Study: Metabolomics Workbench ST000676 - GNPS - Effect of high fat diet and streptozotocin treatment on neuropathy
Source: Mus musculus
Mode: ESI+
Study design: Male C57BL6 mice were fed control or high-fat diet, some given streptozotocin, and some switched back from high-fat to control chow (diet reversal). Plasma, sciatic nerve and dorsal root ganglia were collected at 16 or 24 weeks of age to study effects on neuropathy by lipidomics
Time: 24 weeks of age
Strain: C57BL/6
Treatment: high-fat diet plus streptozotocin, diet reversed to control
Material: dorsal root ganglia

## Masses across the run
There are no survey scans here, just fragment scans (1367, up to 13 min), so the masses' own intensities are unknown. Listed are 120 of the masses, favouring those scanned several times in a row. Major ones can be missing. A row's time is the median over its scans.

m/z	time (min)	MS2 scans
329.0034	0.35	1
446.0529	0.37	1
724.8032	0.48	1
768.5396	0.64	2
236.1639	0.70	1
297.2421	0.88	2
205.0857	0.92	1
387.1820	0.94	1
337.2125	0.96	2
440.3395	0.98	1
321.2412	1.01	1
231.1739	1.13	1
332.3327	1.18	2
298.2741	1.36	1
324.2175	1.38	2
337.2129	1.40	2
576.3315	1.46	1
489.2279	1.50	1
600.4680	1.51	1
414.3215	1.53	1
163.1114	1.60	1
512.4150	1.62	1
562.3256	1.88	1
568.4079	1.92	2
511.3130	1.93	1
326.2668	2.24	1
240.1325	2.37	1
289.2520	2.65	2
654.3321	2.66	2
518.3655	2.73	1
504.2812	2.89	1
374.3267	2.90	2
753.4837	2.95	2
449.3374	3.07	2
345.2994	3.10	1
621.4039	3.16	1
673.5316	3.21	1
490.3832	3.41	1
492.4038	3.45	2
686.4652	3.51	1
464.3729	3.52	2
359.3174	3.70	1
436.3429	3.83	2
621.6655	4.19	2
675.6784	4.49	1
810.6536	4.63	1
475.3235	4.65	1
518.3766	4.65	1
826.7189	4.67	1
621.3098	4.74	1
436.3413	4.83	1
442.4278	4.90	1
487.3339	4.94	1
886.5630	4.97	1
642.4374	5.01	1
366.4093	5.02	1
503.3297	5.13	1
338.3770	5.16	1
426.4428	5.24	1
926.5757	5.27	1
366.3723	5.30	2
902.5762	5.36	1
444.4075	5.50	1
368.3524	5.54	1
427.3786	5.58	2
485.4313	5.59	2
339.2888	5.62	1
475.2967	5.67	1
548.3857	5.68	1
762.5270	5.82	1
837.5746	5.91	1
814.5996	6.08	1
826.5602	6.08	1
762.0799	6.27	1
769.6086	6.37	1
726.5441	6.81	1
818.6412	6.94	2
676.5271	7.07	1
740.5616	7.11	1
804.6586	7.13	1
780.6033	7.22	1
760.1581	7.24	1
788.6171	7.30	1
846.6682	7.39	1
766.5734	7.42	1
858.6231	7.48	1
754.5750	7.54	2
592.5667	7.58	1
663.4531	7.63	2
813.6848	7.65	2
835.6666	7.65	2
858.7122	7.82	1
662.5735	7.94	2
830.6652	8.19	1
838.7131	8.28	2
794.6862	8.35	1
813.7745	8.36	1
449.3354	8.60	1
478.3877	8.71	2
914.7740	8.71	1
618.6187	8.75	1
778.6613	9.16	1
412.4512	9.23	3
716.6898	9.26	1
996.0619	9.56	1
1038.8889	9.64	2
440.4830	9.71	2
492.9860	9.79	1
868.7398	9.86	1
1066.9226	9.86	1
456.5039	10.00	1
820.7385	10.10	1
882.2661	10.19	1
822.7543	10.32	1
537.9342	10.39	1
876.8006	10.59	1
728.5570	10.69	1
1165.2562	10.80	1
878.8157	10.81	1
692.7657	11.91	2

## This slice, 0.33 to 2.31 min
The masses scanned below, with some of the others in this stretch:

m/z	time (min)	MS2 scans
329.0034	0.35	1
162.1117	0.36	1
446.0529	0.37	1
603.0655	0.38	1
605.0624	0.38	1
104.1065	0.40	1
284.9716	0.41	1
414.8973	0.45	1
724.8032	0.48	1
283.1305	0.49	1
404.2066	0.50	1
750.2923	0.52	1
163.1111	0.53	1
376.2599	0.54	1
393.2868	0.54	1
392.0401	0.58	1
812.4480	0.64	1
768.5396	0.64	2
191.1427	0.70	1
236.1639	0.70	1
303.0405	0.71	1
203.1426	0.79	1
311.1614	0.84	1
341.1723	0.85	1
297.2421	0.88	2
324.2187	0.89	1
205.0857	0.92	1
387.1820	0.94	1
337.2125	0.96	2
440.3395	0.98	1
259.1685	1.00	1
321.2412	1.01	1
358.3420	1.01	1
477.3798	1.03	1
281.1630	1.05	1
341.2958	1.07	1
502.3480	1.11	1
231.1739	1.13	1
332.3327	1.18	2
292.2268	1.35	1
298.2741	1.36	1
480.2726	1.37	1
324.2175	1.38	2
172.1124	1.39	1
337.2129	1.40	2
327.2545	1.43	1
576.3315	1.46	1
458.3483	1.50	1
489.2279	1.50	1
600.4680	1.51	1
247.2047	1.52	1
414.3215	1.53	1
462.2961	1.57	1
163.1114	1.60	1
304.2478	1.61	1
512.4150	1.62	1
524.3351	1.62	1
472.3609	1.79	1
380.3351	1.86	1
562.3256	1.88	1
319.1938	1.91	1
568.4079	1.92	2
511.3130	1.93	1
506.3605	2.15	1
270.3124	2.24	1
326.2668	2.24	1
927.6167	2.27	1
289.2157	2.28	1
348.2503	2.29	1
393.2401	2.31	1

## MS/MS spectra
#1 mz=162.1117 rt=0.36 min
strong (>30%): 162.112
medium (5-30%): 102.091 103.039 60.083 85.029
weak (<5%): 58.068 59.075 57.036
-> The ion is C7H16NO3+. Confidence 1.00.
Peak formulas, by exact mass:
m/z 162.112 C7H16NO3+ precursor
m/z 103.039 C4H7O3+ (C3H9N lost)
m/z 102.091 C5H12NO+ (C2H4O2 lost)
m/z 85.029 C4H5O2+

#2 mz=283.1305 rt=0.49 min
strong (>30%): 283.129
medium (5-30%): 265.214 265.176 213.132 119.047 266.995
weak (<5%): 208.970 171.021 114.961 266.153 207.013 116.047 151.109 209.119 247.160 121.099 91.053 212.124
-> Unassigned.

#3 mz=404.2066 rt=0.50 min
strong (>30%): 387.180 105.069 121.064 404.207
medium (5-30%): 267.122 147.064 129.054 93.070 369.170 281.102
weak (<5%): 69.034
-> Likely formula C22H26O6 ([M+NH4]+, ion C22H30NO6+). Confidence 0.99.
Chance of each structure for C22H26O6 [M+NH4]+:
Cc1ccc(C2OC3COC(c4ccc(C)cc4)OC3C(C(O)CO)O2)cc1, p=0.47
Cc1cccc(C2OC3COC(c4cccc(C)c4)OC3C(C(O)CO)O2)c1, p=0.06
Cc1ccccc1C1OC2COC(c3ccccc3C)OC2C(C(O)CO)O1, p=0.05
Cc1ccc(C2OCC(C3OC(c4ccc(C)cc4)OC3C(O)CO)O2)cc1, p=0.04
none of these, p=0.38
Peak formulas, by exact mass:
m/z 404.207 C22H30NO6+ precursor
m/z 387.180 C22H27O6+ (NH3 lost)
m/z 369.170 C22H25O5+ (H2O + NH3 lost)
m/z 281.102 C14H17O6+
m/z 267.122 C14H19O5+
m/z 147.064 C6H11O4+
m/z 129.054 C6H9O3+
m/z 121.064 C8H9O+
m/z 105.069 C8H9+
m/z 93.070 C7H9+
m/z 69.034 C4H5O+

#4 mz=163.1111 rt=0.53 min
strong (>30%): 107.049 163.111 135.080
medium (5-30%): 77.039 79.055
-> The ion is C11H15O+. Confidence 1.00.
Peak formulas, by exact mass:
m/z 163.111 C11H15O+ precursor
m/z 135.080 C9H11O+ (C2H4 lost)
m/z 107.049 C7H7O+ (C4H8 lost)
m/z 79.055 C6H7+ (C5H8O lost)
m/z 77.039 C6H5+ (C5H10O lost)

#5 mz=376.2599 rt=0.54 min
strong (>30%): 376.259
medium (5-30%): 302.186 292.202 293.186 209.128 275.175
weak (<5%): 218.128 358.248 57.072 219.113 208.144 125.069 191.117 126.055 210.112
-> The ion is C21H34N3O3+. Confidence 0.94.
Peak formulas, by exact mass:
m/z 376.259 C21H34N3O3+ precursor
m/z 358.248 C21H32N3O2+ (H2O lost)
m/z 302.186 C17H24N3O2+ (C4H10O lost)
m/z 293.186 C16H25N2O3+ (C5H9N lost)
m/z 292.202 C16H26N3O2+ (C5H8O lost)
m/z 275.175 C16H23N2O2+
m/z 219.113 C12H15N2O2+
m/z 218.128 C12H16N3O+
m/z 210.112 C11H16NO3+
m/z 209.128 C11H17N2O2+
m/z 208.144 C11H18N3O+
m/z 191.117 C11H15N2O+
m/z 126.055 C6H8NO2+
m/z 125.069 C6H9N2O+

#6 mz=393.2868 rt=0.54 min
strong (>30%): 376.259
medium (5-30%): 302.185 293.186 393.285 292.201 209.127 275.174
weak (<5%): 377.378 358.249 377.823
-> The ion is C21H37N4O3+. Confidence 0.97.
Peak formulas, by exact mass:
m/z 393.285 C21H37N4O3+ precursor
m/z 376.259 C21H34N3O3+ (NH3 lost)
m/z 358.249 C21H32N3O2+ (H2O + NH3 lost)
m/z 293.186 C16H25N2O3+
m/z 292.201 C16H26N3O2+
m/z 275.174 C16H23N2O2+
m/z 209.127 C11H17N2O2+

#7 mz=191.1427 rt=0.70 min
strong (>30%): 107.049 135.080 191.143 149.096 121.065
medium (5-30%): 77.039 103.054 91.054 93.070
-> The ion is C13H19O+. May be an in-source fragment. Confidence 1.00.
Peak formulas, by exact mass:
m/z 191.143 C13H19O+ precursor
m/z 149.096 C10H13O+ (C3H6 lost)
m/z 135.080 C9H11O+ (C4H8 lost)
m/z 121.065 C8H9O+ (C5H10 lost)
m/z 107.049 C7H7O+ (C6H12 lost)
m/z 103.054 C8H7+ (C5H12O lost)
m/z 93.070 C7H9+ (C6H10O lost)
m/z 91.054 C7H7+
m/z 77.039 C6H5+

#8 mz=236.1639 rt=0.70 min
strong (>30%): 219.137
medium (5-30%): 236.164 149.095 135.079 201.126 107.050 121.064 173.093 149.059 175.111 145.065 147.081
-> The ion is C14H22NO2+. Confidence 0.99.
Peak formulas, by exact mass:
m/z 236.164 C14H22NO2+ precursor
m/z 219.137 C14H19O2+ (NH3 lost)
m/z 201.126 C14H17O+ (H2O + NH3 lost)
m/z 175.111 C12H15O+ (C2H7NO lost)
m/z 149.095 C10H13O+ (C4H9NO lost)
m/z 149.059 C9H9O2+ (C5H13N lost)
m/z 147.081 C10H11O+ (C4H11NO lost)
m/z 135.079 C9H11O+
m/z 121.064 C8H9O+

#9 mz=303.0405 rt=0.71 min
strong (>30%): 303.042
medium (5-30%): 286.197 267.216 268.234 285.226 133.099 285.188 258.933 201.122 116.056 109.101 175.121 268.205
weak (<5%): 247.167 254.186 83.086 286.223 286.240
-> By mass alone: 83.086 C6H11+.

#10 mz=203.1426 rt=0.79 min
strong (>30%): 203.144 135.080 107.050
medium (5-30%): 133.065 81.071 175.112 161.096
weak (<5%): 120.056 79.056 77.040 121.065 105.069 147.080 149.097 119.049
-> The ion is C14H19O+. Confidence 1.00.
Peak formulas, by exact mass:
m/z 203.144 C14H19O+ precursor
m/z 175.112 C12H15O+ (C2H4 lost)
m/z 161.096 C11H13O+ (C3H6 lost)
m/z 149.097 C10H13O+ (C4H6 lost)
m/z 147.080 C10H11O+ (C4H8 lost)
m/z 135.080 C9H11O+ (C5H8 lost)
m/z 133.065 C9H9O+ (C5H10 lost)
m/z 121.065 C8H9O+ (C6H10 lost)
m/z 119.049 C8H7O+ (C6H12 lost)
m/z 107.050 C7H7O+ (C7H12 lost)
m/z 105.069 C8H9+ (C6H10O lost)
m/z 81.071 C6H9+

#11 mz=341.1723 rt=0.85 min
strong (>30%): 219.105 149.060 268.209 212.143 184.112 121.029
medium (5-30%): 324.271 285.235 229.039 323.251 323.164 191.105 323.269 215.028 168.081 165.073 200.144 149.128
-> Tentative composition C21H25O4+. A better scan would help confirm this.

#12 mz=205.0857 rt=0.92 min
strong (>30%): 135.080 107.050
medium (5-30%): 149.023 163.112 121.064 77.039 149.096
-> The ion is C12H13O3+. Confidence 0.94.
Peak formulas, by exact mass:
m/z 149.096 C10H13O+ (C2O2 lost)
m/z 149.023 C8H5O3+ (C4H8 lost)
m/z 135.080 C9H11O+ (C3H2O2 lost)
m/z 121.064 C8H9O+ (C4H4O2 lost)
m/z 107.050 C7H7O+ (C5H6O2 lost)
m/z 77.039 C6H5+

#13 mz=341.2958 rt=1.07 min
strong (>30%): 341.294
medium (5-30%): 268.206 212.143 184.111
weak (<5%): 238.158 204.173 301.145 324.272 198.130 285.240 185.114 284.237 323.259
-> Likely formula C23H36N2 ([M+H]+, ion C23H37N2+). Confidence 0.94.
Chance of each structure for C23H36N2 [M+H]+:
CC1(C)CC=C(c2cc(C3CC(C)(C)NC(C)(C)C3)ccc2N)CC1, p=0.06
CCCCN=C1C(Nc2c(C(C)C)cccc2C(C)C)=C(C)CC1C, p=0.04
none of these, p=0.90
Peak formulas, by exact mass:
m/z 341.294 C23H37N2+ precursor
m/z 284.237 C20H30N+ (C3H7N lost)
m/z 268.206 C19H26N+ (C4H11N lost)
m/z 212.143 C15H18N+
m/z 204.173 C14H22N+
m/z 184.111 C13H14N+

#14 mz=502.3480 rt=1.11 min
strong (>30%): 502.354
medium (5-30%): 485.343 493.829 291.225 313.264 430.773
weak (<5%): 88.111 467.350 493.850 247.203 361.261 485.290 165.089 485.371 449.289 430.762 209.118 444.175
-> By mass alone: 88.111 C5H14N+.

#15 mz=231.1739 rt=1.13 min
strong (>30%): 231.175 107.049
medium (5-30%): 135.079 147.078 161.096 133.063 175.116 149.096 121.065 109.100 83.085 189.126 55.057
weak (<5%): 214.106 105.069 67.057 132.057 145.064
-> The ion is C16H23O+. Confidence 0.92.
Chance of each structure for C16H22O [M+H]+:
1-ethoxy-4-(4-ethylcyclohexen-1-yl)benzene, CCOc1ccc(C2=CCC(CC)CC2)cc1, p=0.11
none of these, p=0.89
Peak formulas, by exact mass:
m/z 231.175 C16H23O+ precursor
m/z 189.126 C13H17O+ (C3H6 lost)
m/z 161.096 C11H13O+ (C5H10 lost)
m/z 149.096 C10H13O+ (C6H10 lost)
m/z 145.064 C10H9O+ (C6H14 lost)
m/z 135.079 C9H11O+ (C7H12 lost)
m/z 133.063 C9H9O+ (C7H14 lost)
m/z 121.065 C8H9O+
m/z 109.100 C8H13+
m/z 107.049 C7H7O+
m/z 105.069 C8H9+
m/z 83.085 C6H11+

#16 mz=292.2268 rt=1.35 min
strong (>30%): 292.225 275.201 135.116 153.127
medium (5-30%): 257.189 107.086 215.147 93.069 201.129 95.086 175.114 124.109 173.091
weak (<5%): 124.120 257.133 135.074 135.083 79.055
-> The ion is C18H30NO2+. Confidence 1.00.
Peak formulas, by exact mass:
m/z 292.225 C18H30NO2+ precursor
m/z 275.201 C18H27O2+ (NH3 lost)
m/z 257.189 C18H25O+ (H2O + NH3 lost)
m/z 153.127 C10H17O+
m/z 135.116 C10H15+
m/z 107.086 C8H11+
m/z 95.086 C7H11+
m/z 93.069 C7H9+
m/z 79.055 C6H7+

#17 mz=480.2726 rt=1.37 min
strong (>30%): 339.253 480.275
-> The ion is C22H43NO8P+. Confidence 0.95.
Peak formulas, by exact mass:
m/z 480.275 C22H43NO8P+ precursor
m/z 339.253 C20H35O4+

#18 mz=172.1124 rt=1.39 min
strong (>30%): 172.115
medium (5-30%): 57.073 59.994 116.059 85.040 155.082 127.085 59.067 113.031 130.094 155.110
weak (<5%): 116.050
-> By mass alone: 116.050 C8H6N+.

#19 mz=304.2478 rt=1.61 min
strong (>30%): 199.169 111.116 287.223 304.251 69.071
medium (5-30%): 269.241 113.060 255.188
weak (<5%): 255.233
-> The ion is C16H34NO4+. Confidence 1.00.
Peak formulas, by exact mass:
m/z 304.251 C16H34NO4+ precursor
m/z 287.223 C16H31O4+ (NH3 lost)
m/z 199.169 C12H23O2+
m/z 113.060 C6H9O2+
m/z 111.116 C8H15+

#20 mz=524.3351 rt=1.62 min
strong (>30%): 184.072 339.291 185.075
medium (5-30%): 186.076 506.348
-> Likely formula C25H50NO8P ([M+H]+, ion C25H51NO8P+). Confidence 0.95.
Peak formulas, by exact mass:
m/z 184.072 C5H15NO4P+

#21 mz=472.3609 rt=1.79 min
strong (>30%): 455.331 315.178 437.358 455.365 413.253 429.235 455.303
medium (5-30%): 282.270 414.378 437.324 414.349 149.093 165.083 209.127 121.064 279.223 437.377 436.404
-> Precursor loses H2O + NH3 to 437.324.

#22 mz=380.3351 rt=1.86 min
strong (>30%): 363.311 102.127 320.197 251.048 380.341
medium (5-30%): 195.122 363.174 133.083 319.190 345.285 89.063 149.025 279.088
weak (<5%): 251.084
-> The ion is C20H46NO5+. Confidence 0.99. Class: Organooxygen compounds.
Peak formulas, by exact mass:
m/z 380.341 C20H46NO5+ precursor
m/z 363.311 C20H43O5+ (NH3 lost)
m/z 195.122 C8H19O5+

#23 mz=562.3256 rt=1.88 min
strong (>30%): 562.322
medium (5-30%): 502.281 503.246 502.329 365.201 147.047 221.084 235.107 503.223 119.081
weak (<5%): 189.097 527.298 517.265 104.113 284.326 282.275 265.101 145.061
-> Precursor loses C2H7N to 517.265.

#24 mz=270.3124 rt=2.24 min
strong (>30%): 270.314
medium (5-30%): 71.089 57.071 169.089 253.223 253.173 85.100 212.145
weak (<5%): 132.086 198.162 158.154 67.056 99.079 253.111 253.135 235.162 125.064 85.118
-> By mass alone: 85.100 C6H13+.

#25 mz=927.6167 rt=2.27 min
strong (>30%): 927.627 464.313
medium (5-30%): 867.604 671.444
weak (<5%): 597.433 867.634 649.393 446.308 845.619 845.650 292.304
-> Tentatively the lipid LPE O-18:2 (C23H46NO6P, [2M+H]+). Another ion of the same compound would help confirm this. Confidence 0.61.

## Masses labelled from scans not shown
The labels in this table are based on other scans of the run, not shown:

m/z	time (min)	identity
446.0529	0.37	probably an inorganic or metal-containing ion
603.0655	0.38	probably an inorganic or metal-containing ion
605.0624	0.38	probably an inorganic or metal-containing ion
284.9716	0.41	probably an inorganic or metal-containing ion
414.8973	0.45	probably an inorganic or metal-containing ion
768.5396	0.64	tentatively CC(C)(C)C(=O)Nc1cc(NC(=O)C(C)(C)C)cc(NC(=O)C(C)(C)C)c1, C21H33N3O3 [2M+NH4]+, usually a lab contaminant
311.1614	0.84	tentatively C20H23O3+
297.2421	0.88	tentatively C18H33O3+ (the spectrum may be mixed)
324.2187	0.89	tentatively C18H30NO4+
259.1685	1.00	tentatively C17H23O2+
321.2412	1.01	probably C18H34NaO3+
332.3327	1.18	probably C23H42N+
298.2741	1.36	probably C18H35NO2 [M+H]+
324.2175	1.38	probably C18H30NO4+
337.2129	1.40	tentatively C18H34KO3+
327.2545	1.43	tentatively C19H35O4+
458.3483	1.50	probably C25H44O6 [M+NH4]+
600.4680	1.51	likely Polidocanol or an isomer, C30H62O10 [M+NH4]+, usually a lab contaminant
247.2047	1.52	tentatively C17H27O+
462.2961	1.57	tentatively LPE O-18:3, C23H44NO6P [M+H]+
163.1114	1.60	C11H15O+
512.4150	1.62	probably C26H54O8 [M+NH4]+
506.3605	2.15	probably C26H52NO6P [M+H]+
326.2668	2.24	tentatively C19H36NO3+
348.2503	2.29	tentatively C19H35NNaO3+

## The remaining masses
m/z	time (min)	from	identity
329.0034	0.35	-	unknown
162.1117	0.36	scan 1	C7H16NO3+
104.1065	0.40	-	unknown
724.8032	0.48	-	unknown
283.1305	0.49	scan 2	unknown
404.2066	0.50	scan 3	probably C22H26O6 [M+NH4]+
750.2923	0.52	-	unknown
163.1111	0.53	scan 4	C11H15O+
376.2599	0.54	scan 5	C21H34N3O3+
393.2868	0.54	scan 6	C21H37N4O3+
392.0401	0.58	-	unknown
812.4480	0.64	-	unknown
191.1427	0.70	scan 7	C13H19O+
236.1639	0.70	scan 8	C14H22NO2+
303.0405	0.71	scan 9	unknown
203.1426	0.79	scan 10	C14H19O+
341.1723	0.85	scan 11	tentatively C21H25O4+
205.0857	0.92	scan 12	C12H13O3+
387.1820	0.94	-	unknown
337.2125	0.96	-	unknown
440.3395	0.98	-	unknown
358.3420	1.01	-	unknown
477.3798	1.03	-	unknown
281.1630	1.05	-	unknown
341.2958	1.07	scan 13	probably C23H36N2 [M+H]+
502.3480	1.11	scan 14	unknown
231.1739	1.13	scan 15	C16H23O+
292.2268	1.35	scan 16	C18H30NO2+
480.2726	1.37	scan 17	C22H43NO8P+
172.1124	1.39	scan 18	unknown
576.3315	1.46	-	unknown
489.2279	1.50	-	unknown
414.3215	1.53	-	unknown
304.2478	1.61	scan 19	C16H34NO4+
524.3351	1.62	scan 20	probably C25H50NO8P [M+H]+
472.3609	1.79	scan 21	unknown
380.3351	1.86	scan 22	C20H46NO5+
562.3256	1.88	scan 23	unknown
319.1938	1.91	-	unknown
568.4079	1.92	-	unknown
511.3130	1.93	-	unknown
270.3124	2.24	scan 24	unknown
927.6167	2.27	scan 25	tentatively LPE O-18:2, C23H46NO6P [2M+H]+
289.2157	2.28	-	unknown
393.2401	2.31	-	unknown